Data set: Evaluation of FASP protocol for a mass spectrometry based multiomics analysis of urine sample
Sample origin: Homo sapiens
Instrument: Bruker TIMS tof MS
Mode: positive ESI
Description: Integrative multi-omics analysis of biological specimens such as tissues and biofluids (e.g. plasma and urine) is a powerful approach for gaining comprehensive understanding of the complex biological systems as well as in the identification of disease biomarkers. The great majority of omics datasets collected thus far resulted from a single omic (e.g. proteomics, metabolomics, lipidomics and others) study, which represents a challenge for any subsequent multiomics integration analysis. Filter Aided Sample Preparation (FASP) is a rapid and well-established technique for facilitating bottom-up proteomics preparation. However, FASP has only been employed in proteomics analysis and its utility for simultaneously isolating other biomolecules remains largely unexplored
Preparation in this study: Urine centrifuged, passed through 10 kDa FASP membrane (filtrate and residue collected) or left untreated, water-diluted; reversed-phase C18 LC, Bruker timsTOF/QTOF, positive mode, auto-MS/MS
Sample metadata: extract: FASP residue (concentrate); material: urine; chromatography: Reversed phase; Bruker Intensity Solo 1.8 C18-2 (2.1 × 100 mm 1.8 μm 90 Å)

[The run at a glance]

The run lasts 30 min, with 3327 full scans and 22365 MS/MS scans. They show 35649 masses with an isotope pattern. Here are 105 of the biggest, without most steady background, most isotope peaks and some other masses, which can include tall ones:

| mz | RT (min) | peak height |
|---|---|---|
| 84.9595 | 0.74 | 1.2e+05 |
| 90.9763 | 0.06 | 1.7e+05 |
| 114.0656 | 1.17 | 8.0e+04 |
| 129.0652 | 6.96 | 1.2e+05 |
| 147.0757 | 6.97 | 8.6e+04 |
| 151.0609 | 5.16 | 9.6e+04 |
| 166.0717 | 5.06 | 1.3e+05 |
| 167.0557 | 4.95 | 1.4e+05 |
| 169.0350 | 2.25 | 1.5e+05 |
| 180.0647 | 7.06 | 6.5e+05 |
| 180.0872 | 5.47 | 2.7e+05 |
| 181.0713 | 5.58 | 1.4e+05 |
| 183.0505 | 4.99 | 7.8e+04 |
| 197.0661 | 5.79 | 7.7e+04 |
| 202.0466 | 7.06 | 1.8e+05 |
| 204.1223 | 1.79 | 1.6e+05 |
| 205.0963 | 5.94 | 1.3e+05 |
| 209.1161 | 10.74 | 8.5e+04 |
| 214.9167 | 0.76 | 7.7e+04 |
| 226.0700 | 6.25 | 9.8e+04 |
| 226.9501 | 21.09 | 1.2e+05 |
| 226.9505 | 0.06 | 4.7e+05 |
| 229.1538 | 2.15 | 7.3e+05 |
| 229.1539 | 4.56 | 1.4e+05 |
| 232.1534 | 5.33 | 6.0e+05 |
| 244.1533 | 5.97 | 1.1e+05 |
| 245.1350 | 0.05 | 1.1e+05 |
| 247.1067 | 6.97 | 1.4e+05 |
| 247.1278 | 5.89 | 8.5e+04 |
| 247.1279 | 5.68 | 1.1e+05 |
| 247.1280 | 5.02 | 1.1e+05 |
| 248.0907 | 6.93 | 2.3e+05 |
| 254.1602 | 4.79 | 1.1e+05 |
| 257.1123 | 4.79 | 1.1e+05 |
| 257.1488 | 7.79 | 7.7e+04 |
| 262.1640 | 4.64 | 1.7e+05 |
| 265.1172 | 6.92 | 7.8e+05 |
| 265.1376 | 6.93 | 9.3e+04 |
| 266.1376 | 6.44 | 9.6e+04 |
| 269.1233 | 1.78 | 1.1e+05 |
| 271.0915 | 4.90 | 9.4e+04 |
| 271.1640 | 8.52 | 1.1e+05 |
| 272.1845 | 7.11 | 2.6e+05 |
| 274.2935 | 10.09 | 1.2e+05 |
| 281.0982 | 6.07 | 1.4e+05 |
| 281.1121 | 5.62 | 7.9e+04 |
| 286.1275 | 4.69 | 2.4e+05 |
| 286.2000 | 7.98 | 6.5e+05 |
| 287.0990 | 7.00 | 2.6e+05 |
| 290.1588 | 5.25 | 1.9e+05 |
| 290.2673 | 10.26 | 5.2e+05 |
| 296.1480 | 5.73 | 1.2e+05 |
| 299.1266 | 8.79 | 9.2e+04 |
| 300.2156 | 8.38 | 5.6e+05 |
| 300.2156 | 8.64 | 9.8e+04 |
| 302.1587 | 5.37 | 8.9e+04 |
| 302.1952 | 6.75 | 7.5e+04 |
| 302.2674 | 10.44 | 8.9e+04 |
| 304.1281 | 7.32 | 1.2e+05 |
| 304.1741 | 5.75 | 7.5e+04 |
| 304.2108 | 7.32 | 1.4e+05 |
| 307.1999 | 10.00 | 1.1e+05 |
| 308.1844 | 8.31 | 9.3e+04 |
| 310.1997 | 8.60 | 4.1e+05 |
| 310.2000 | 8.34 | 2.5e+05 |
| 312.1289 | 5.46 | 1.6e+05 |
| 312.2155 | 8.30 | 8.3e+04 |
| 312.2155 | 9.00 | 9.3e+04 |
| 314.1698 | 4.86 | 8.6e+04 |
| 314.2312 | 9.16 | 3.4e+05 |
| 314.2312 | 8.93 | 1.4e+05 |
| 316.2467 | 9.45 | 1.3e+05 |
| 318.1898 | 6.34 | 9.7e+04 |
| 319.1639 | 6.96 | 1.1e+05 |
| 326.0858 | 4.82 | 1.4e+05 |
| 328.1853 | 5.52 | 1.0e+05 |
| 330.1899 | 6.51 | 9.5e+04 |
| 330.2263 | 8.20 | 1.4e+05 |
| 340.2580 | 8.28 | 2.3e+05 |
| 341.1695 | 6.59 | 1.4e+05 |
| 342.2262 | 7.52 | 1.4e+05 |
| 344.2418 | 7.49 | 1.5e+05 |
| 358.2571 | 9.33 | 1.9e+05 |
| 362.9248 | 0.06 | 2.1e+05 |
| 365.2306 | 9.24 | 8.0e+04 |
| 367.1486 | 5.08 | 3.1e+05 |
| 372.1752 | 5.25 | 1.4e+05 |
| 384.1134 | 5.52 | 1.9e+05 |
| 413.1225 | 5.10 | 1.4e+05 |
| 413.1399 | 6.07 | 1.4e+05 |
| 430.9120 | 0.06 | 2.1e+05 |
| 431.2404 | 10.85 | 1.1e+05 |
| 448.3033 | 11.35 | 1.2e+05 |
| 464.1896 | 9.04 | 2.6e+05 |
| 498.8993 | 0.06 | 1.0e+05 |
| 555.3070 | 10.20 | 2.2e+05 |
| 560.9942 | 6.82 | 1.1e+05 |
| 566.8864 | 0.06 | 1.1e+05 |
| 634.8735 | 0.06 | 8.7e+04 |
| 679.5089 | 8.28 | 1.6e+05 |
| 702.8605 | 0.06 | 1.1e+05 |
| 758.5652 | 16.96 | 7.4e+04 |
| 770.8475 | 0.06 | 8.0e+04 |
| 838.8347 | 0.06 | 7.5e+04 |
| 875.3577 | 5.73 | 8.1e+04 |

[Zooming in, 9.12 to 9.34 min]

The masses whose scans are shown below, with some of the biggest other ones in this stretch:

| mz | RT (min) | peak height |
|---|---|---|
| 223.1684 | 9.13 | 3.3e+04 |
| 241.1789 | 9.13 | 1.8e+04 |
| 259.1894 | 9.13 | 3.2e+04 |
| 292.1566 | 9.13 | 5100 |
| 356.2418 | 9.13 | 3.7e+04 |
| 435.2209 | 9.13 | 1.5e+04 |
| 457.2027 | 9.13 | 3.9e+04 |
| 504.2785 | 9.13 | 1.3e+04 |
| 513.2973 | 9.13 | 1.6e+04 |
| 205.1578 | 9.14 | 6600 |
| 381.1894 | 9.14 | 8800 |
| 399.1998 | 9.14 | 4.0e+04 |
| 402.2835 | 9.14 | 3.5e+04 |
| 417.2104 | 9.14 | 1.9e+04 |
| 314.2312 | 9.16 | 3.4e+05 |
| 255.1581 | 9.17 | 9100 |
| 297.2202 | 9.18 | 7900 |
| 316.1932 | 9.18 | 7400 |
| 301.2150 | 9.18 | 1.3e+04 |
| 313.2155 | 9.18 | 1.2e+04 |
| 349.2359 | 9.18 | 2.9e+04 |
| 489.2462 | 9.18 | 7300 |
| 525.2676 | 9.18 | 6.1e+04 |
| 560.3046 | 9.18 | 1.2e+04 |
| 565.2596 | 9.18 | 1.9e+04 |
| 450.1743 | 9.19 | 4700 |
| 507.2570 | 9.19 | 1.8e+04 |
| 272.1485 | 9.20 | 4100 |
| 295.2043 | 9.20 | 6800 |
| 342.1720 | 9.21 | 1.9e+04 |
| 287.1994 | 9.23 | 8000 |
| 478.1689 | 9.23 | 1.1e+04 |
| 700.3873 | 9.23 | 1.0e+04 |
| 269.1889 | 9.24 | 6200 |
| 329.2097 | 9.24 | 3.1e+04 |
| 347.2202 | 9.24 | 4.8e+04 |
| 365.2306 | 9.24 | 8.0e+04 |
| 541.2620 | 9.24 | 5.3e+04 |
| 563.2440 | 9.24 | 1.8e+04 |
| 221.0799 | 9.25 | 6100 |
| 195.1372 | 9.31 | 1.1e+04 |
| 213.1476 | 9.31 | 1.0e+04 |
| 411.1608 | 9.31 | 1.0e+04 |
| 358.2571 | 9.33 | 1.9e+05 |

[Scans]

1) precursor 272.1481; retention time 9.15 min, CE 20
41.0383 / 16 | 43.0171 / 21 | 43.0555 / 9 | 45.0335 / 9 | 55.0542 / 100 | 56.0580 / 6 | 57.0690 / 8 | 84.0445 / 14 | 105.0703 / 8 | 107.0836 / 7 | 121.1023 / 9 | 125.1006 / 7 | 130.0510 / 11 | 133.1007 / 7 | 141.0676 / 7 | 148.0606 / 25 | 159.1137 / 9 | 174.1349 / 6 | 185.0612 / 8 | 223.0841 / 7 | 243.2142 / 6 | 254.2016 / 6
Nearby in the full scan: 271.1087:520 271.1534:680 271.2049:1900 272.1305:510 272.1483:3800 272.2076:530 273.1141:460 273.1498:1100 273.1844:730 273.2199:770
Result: Best ion formula, uncertain: C13H22NO5+. (p = 0.55).
Annotated peaks:
  148.0606 C5H10NO4+
  133.1007 C10H13+
  105.0703 C8H9+
  84.0445 C4H6NO+
  57.0690 C4H9+
  55.0542 C4H7+
  45.0335 C2H5O+
  43.0171 C2H3O+
  41.0383 C3H5+

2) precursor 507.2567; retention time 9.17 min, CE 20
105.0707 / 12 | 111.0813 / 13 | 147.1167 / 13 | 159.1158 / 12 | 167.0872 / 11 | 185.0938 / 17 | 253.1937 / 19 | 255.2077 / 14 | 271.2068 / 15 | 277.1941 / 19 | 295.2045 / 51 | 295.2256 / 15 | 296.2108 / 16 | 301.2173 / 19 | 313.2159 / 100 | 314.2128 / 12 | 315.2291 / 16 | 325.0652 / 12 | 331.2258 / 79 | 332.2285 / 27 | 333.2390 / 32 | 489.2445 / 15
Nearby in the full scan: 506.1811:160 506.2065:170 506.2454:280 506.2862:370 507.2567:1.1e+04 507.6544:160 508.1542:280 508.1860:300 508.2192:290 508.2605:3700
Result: Best ion formula, uncertain: C27H39O9+. (p = 0.85).
Annotated peaks:
  489.2445 C27H37O8+ (H2O lost)
  331.2258 C21H31O3+
  313.2159 C21H29O2+
  295.2256 C18H31O3+
  295.2045 C21H27O+
  277.1941 C21H25+
  253.1937 C19H25+
  159.1158 C12H15+
  147.1167 C11H15+

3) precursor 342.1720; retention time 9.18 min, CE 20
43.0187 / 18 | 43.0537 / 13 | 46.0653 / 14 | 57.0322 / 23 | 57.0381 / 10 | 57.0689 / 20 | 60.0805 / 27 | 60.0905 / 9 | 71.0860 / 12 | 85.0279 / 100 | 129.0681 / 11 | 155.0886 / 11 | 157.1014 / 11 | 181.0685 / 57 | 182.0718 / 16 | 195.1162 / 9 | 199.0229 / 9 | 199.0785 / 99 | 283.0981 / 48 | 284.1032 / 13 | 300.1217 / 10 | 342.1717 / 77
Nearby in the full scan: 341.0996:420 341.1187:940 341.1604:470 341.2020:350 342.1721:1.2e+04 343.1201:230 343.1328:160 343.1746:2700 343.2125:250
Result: Precursor loses C3H9N to 283.0981. Fragments with one fitting formula: 85.0279 C4H5O2+, 60.0805 C3H10N+, 46.0653 C2H8N+, 43.0537 C3H7+. Commonly read as 85.0279 (the acylcarnitine marker), though other structures fit.

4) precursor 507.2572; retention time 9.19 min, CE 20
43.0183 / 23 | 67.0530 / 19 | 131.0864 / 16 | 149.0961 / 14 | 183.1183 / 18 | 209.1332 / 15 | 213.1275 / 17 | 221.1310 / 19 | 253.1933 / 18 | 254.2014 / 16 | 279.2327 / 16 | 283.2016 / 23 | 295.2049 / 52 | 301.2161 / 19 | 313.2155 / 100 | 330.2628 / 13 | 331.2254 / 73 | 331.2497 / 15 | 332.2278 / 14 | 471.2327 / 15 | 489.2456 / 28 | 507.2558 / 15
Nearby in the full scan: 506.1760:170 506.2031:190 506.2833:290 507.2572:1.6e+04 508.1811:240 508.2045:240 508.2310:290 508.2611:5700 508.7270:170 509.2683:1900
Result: Best ion formula, uncertain: C27H39O9+. (p = 0.81).
Annotated peaks:
  507.2558 C27H39O9+ (precursor)
  489.2456 C27H37O8+ (H2O lost)
  331.2254 C21H31O3+
  313.2155 C21H29O2+
  301.2161 C20H29O2+
  295.2049 C21H27O+
  254.2014 C19H26+•
  253.1933 C19H25+
  221.1310 C17H17+
  213.1275 C15H17O+
  149.0961 C10H13O+
  67.0530 C5H7+
  43.0183 C2H3O+
Possible structures for C27H38O9 [M+H]+ (probability):
  11-Hydroxyprogesterone 11-glucuronide, CC(=O)C1CCC2C3CCC4=CC(=O)CCC4(C)C3C(OC3OC(C(=O)O)C(O)C(O)C3O)CC12C (12%)
  not listed (88%)

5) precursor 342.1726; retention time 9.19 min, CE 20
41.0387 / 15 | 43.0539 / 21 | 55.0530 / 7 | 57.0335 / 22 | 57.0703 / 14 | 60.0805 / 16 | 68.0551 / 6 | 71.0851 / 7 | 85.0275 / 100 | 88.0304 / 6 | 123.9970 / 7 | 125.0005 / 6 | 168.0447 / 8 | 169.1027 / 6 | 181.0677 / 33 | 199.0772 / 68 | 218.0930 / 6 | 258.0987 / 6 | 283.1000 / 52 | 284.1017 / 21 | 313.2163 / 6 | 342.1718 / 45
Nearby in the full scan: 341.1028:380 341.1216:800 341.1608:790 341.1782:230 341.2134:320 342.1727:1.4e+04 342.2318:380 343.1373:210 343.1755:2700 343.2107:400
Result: Precursor loses C3H9N to 283.1000. Fragments with one fitting formula: 85.0275 C4H5O2+, 71.0851 C5H11+, 60.0805 C3H10N+, 57.0703 C4H9+, 57.0335 C3H5O+, 43.0539 C3H7+, 41.0387 C3H5+. Commonly read as 85.0275 (the acylcarnitine marker), though other structures fit.

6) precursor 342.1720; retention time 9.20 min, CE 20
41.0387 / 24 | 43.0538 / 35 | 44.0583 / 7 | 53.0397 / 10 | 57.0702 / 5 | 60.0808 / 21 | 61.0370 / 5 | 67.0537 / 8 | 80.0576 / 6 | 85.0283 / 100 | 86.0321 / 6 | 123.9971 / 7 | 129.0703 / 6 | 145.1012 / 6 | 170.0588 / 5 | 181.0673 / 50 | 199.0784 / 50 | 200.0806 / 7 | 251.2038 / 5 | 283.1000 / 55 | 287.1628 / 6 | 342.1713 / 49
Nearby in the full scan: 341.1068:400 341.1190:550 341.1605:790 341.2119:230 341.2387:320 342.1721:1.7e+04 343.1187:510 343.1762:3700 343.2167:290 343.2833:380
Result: Precursor loses C3H9N to 283.1000. Fragments with one fitting formula: 145.1012 C11H13+, 85.0283 C4H5O2+, 67.0537 C5H7+, 60.0808 C3H10N+, 43.0538 C3H7+, 41.0387 C3H5+. Commonly read as 85.0283 (the acylcarnitine marker), though other structures fit.

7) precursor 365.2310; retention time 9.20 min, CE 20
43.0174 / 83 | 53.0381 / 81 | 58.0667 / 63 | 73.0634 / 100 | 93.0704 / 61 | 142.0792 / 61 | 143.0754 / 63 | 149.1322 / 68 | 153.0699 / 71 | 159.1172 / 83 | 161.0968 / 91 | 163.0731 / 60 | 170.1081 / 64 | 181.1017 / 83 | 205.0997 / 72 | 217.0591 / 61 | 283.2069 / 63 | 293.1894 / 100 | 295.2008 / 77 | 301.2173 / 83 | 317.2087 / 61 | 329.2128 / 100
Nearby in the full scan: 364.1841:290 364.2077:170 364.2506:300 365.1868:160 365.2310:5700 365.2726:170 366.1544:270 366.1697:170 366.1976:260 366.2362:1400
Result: Best ion formula, uncertain: C21H33O5+.

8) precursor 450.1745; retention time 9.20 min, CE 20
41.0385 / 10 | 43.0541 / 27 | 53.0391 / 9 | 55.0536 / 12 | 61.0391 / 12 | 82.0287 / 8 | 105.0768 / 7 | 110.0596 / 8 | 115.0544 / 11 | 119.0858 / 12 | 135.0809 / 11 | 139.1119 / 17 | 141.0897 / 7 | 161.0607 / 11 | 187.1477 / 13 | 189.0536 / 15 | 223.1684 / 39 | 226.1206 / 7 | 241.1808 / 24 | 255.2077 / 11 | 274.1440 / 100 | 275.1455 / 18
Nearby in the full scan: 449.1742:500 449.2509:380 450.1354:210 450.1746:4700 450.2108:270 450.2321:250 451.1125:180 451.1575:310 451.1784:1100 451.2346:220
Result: Best ion formula, uncertain: C22H28NO9+. (p = 0.57).
Annotated peaks:
  241.1808 C17H23N+•
  223.1684 C14H23O2+
  189.0536 C11H9O3+
  187.1477 C14H19+
  141.0897 C8H13O2+
  139.1119 C9H15O+
  135.0809 C9H11O+
  119.0858 C9H11+
  115.0544 C9H7+
  110.0596 C6H8NO+
  82.0287 C4H4NO+
  55.0536 C4H7+
  53.0391 C4H5+
  43.0541 C3H7+
  41.0385 C3H5+

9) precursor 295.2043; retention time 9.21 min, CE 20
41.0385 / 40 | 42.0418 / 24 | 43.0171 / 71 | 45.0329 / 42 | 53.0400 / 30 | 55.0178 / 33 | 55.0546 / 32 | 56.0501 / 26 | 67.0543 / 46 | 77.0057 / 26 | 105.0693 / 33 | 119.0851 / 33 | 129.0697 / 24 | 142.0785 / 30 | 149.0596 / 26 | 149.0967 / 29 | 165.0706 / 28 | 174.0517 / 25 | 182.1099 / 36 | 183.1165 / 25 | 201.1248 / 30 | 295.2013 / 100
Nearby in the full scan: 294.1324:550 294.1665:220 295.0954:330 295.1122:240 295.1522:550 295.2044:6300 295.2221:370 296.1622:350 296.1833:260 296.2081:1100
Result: Elutes with scan 2, whose fragments include this mass, so it may be a piece broken off in the ion source. Going by this scan only: Fragments with one fitting formula: 129.0697 C10H9+, 119.0851 C9H11+, 105.0693 C8H9+, 67.0543 C5H7+, 55.0546 C4H7+, 55.0178 C3H3O+, 45.0329 C2H5O+, 43.0171 C2H3O+, 41.0385 C3H5+.

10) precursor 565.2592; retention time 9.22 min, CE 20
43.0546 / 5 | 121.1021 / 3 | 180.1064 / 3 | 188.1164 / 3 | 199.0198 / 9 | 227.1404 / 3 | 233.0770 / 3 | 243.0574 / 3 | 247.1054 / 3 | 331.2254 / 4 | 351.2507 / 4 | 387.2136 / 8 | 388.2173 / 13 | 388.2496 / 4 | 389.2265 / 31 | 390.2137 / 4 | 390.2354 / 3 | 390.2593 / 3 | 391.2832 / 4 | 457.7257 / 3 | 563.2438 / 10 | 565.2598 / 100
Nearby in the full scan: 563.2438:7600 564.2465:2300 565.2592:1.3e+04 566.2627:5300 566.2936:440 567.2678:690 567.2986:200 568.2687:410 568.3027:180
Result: Best ion formula, uncertain: C27H42NaO11+.

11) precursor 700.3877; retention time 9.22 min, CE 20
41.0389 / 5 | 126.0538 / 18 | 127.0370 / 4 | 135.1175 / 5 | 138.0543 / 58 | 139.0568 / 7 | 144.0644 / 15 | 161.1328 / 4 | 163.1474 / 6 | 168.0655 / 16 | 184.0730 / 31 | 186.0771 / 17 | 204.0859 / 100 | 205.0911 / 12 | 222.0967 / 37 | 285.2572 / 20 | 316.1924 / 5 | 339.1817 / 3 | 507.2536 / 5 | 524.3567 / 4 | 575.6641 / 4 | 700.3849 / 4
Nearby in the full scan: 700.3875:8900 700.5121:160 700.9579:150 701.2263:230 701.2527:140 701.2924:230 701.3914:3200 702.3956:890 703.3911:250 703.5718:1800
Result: Fragments with one fitting formula: 168.0655 C8H10NO3+, 163.1474 C12H19+, 144.0644 C6H10NO3+, 138.0543 C7H8NO2+.

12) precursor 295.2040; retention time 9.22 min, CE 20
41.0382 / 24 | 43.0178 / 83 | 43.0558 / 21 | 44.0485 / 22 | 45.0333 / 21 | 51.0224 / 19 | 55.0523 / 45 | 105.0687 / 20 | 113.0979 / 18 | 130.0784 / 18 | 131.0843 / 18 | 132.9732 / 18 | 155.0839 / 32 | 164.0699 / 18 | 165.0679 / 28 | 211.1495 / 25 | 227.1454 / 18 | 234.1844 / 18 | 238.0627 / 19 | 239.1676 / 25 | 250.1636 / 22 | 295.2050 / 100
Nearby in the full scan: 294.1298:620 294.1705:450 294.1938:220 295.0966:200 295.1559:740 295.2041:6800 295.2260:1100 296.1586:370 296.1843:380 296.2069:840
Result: Comes out with scan 2, which has this ion among its fragments, so it may be a piece broken off in the ion source. Going by this scan only: Best ion formula, uncertain: C21H27O+. Possibly formed in the source. Some main peaks are unassigned, so the spectrum may be mixed.

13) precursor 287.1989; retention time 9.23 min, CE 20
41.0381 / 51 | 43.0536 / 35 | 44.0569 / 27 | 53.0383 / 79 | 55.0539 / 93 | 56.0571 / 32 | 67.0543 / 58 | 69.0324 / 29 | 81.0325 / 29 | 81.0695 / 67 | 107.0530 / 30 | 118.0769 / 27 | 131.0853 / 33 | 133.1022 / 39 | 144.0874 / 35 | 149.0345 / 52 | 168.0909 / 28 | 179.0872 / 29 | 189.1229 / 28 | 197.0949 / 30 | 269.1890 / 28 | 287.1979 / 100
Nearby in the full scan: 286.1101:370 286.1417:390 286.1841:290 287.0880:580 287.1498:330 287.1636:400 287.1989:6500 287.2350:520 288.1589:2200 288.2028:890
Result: Best ion formula, uncertain: C19H27O2+. (p = 0.58).
Annotated peaks:
  287.1979 C19H27O2+ (precursor)
  269.1890 C19H25O+ (H2O lost)
  131.0853 C10H11+
  118.0769 C9H10+•
  81.0695 C6H9+
  81.0325 C5H5O+
  69.0324 C4H5O+
  67.0543 C5H7+
  55.0539 C4H7+
  53.0383 C4H5+
  43.0536 C3H7+
  41.0381 C3H5+

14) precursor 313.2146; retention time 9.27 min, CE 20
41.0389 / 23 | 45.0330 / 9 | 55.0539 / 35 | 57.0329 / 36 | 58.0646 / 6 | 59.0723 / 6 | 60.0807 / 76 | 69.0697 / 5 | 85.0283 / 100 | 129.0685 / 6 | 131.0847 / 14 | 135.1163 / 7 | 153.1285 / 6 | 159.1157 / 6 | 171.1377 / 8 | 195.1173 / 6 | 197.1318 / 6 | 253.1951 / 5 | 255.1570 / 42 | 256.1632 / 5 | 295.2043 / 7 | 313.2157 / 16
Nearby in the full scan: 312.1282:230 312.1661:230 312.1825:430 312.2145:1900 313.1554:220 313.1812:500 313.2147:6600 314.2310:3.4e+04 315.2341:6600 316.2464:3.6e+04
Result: Comes out with scan 2, which has this ion among its fragments, so it may be a piece broken off in the ion source. Going by this scan only: Best ion formula, uncertain: C21H29O2+. A better scan would help confirm this. (p = 0.83).
Annotated peaks:
  313.2157 C21H29O2+ (precursor)
  295.2043 C21H27O+ (H2O lost)
  197.1318 C15H17+
  171.1377 C10H19O2+
  159.1157 C12H15+
  135.1163 C10H15+
  131.0847 C10H11+
  129.0685 C10H9+
  85.0283 C4H5O2+
  69.0697 C5H9+
  57.0329 C3H5O+
  55.0539 C4H7+
  45.0330 C2H5O+
  41.0389 C3H5+

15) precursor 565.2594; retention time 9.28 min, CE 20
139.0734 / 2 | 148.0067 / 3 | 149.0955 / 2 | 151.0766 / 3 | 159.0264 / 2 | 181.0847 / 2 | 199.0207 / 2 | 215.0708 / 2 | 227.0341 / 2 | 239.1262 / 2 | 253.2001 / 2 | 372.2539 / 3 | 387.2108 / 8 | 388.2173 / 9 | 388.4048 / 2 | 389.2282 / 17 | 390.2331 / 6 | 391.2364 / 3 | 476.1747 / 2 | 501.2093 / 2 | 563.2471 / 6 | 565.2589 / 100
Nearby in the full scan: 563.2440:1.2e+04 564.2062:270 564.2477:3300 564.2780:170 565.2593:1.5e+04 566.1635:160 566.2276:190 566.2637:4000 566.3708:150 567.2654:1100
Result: Best ion formula, uncertain: C27H42NaO11+. A better scan would help confirm this.

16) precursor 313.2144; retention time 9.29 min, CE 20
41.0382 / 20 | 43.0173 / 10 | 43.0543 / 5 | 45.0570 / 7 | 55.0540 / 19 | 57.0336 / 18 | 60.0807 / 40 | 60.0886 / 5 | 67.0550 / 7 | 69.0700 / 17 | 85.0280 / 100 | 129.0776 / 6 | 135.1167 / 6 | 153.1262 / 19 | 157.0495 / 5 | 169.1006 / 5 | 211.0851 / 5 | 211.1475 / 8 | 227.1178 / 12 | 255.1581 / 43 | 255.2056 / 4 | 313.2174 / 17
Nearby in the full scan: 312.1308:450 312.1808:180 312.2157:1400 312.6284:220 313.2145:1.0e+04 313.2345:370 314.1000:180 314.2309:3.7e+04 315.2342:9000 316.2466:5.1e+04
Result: Appears at about the same time as scan 2, whose fragments include this mass, so it may be a piece broken off in the ion source. Without that clue: Best ion formula, uncertain: C21H29O2+. (p = 0.66).
Annotated peaks:
  313.2174 C21H29O2+ (precursor)
  211.1475 C16H19+
  169.1006 C13H13+
  153.1262 C10H17O+
  135.1167 C10H15+
  85.0280 C4H5O2+
  69.0700 C5H9+
  57.0336 C3H5O+
  55.0540 C4H7+
  43.0543 C3H7+
  43.0173 C2H3O+
  41.0382 C3H5+

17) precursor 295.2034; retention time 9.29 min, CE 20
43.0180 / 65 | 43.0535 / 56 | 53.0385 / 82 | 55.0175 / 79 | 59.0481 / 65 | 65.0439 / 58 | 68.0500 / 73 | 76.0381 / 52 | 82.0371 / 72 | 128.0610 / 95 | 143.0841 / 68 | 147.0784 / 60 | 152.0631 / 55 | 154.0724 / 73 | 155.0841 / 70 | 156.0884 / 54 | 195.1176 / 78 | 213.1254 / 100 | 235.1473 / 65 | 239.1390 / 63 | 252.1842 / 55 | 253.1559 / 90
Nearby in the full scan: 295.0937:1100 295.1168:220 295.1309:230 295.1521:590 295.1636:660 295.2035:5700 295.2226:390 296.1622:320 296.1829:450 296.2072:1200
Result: Elutes with scan 2, whose fragments include this mass, so it may be a piece formed before the scan. Without that clue: Best ion formula, uncertain: C21H27O+. Another ion of the same compound would help confirm this. Some main peaks are unassigned, so the spectrum may be mixed.

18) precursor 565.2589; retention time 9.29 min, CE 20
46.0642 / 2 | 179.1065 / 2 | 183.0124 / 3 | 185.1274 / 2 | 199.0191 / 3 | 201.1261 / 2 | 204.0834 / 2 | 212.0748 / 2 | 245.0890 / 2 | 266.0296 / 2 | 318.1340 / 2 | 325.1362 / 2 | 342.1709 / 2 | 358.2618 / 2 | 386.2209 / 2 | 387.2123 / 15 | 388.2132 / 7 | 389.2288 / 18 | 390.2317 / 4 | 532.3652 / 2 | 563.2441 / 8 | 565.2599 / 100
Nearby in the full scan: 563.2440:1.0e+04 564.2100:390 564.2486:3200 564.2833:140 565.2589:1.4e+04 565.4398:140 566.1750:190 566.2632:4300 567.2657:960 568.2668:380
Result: Best ion formula, uncertain: C27H42NaO11+.

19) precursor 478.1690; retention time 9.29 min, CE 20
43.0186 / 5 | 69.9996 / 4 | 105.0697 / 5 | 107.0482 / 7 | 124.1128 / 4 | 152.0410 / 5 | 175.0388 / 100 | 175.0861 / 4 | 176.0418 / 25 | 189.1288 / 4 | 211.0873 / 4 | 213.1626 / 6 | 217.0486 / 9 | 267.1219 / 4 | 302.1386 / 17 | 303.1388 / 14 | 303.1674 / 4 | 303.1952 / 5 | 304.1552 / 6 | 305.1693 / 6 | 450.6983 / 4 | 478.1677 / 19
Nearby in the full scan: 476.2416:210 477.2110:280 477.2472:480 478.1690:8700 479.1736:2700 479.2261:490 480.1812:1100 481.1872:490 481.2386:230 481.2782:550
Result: Precursor loses C6H8O6 to 302.1386. Fragments with one fitting formula: 105.0697 C8H9+.

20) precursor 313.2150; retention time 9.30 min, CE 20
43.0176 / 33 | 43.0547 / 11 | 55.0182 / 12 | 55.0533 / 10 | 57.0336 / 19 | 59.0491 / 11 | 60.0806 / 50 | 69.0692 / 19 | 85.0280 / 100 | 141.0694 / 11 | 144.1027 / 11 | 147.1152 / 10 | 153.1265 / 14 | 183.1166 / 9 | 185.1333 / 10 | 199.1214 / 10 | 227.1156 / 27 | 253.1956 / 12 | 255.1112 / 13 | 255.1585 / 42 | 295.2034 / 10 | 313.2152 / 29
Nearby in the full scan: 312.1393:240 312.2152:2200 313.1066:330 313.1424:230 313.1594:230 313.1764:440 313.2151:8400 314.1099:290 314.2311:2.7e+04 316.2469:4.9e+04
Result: Appears at about the same time as scan 2, which has this ion among its fragments, so it may be a piece broken off in the ion source. From this scan alone: Best ion formula, uncertain: C21H29O2+. (p = 0.85).
Annotated peaks:
  313.2152 C21H29O2+ (precursor)
  295.2034 C21H27O+ (H2O lost)
  183.1166 C14H15+
  153.1265 C10H17O+
  141.0694 C11H9+
  85.0280 C4H5O2+
  69.0692 C5H9+
  59.0491 C3H7O+
  57.0336 C3H5O+
  55.0533 C4H7+
  55.0182 C3H3O+
  43.0547 C3H7+
  43.0176 C2H3O+
Possible structures for C21H28O2 [M+H]+ (probability):
  dydrogesterone, CC(=O)C1CCC2C3C=CC4=CC(=O)CCC4(C)C3CCC12C (24%)
  Tibolone, C#CC1(O)CCC2C3C(C)CC4=C(CCC(=O)C4)C3CCC21C (4%)
  not listed (72%)

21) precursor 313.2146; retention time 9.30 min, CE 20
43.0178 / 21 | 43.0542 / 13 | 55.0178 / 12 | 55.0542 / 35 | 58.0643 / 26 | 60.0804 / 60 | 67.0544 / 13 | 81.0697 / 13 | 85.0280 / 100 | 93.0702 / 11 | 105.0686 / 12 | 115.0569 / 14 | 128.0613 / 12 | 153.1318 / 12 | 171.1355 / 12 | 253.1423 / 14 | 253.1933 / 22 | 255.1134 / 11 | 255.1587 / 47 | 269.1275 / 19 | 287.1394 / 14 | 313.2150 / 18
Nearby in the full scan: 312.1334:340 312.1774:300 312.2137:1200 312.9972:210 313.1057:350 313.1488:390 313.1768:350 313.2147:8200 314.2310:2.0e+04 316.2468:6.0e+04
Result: Appears at about the same time as scan 2, which has this ion among its fragments, so it may be a piece formed before the scan. Without that clue: Best ion formula, uncertain: C21H29O2+. (p = 0.80).
Annotated peaks:
  313.2150 C21H29O2+ (precursor)
  253.1933 C19H25+ (C2H4O2 lost)
  128.0613 C10H8+•
  105.0686 C8H9+
  93.0702 C7H9+
  85.0280 C4H5O2+
  81.0697 C6H9+
  67.0544 C5H7+
  55.0542 C4H7+
  55.0178 C3H3O+
  43.0542 C3H7+
  43.0178 C2H3O+

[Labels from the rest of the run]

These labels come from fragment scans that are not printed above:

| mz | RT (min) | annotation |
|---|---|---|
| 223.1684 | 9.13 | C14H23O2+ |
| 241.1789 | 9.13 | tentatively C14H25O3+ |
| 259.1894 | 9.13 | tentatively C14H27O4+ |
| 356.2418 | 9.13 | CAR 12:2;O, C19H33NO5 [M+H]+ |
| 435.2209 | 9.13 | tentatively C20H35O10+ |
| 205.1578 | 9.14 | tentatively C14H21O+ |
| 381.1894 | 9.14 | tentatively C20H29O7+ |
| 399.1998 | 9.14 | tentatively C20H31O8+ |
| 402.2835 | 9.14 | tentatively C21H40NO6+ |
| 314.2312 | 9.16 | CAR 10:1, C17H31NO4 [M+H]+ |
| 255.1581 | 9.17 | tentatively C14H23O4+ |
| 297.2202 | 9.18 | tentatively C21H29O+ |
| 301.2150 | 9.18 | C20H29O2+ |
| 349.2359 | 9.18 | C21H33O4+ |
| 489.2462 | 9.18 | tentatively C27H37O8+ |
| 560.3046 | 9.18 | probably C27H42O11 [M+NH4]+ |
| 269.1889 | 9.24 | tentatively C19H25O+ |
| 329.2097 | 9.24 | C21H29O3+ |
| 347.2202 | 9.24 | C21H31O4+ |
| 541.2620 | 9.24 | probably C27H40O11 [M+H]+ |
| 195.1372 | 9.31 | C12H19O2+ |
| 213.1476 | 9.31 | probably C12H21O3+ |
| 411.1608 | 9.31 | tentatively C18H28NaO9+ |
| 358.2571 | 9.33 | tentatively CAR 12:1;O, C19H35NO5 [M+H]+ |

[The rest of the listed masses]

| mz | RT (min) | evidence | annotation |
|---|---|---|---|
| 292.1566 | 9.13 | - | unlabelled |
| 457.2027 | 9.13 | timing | probably [M+Na]+ of the molecule that gives 435.2209 (tentatively C20H34O10) |
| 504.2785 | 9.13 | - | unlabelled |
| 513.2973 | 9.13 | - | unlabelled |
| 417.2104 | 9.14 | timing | probably [M+H-H2O]+ of the molecule that gives 435.2209 (tentatively C20H34O10) |
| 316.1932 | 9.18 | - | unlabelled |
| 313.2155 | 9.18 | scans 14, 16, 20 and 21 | tentatively C21H29O2+ |
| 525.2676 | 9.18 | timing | probably [M+H-H2O]+ of the molecule that gives 560.3046 (C27H42O11) |
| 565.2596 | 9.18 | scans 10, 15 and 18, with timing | probably [M+Na]+ of the molecule that gives 560.3046 (C27H42O11) |
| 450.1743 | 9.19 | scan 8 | tentatively C22H28NO9+ |
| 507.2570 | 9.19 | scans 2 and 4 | tentatively C27H39O9+ |
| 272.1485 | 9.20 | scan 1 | tentatively C13H22NO5+ |
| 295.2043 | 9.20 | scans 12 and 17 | tentatively C21H27O+ (the spectrum may be mixed) |
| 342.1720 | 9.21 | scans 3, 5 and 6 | unlabelled |
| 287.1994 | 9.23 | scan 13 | tentatively C19H27O2+ |
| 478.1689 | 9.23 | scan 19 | unlabelled |
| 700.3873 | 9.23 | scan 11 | unlabelled |
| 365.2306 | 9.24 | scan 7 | tentatively C21H33O5+ |
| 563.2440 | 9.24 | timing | probably [M+Na]+ of the molecule that gives 541.2620 (C27H40O11) |
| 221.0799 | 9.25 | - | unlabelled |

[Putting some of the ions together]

- At 9.13 min, 3 masses probably come from one molecule, C20H34O10: 435.2209 [M+H]+, 457.2027 [M+Na]+ and 417.2104 [M+H-H2O]+.
- At 9.18 min, 3 masses probably come from one molecule, C27H42O11: 560.3046 [M+NH4]+, 565.2596 [M+Na]+ and 525.2676 [M+H-H2O]+.
- At 9.24 min, 2 masses probably come from one molecule, C27H40O11: 541.2620 [M+H]+ and 563.2440 [M+Na]+.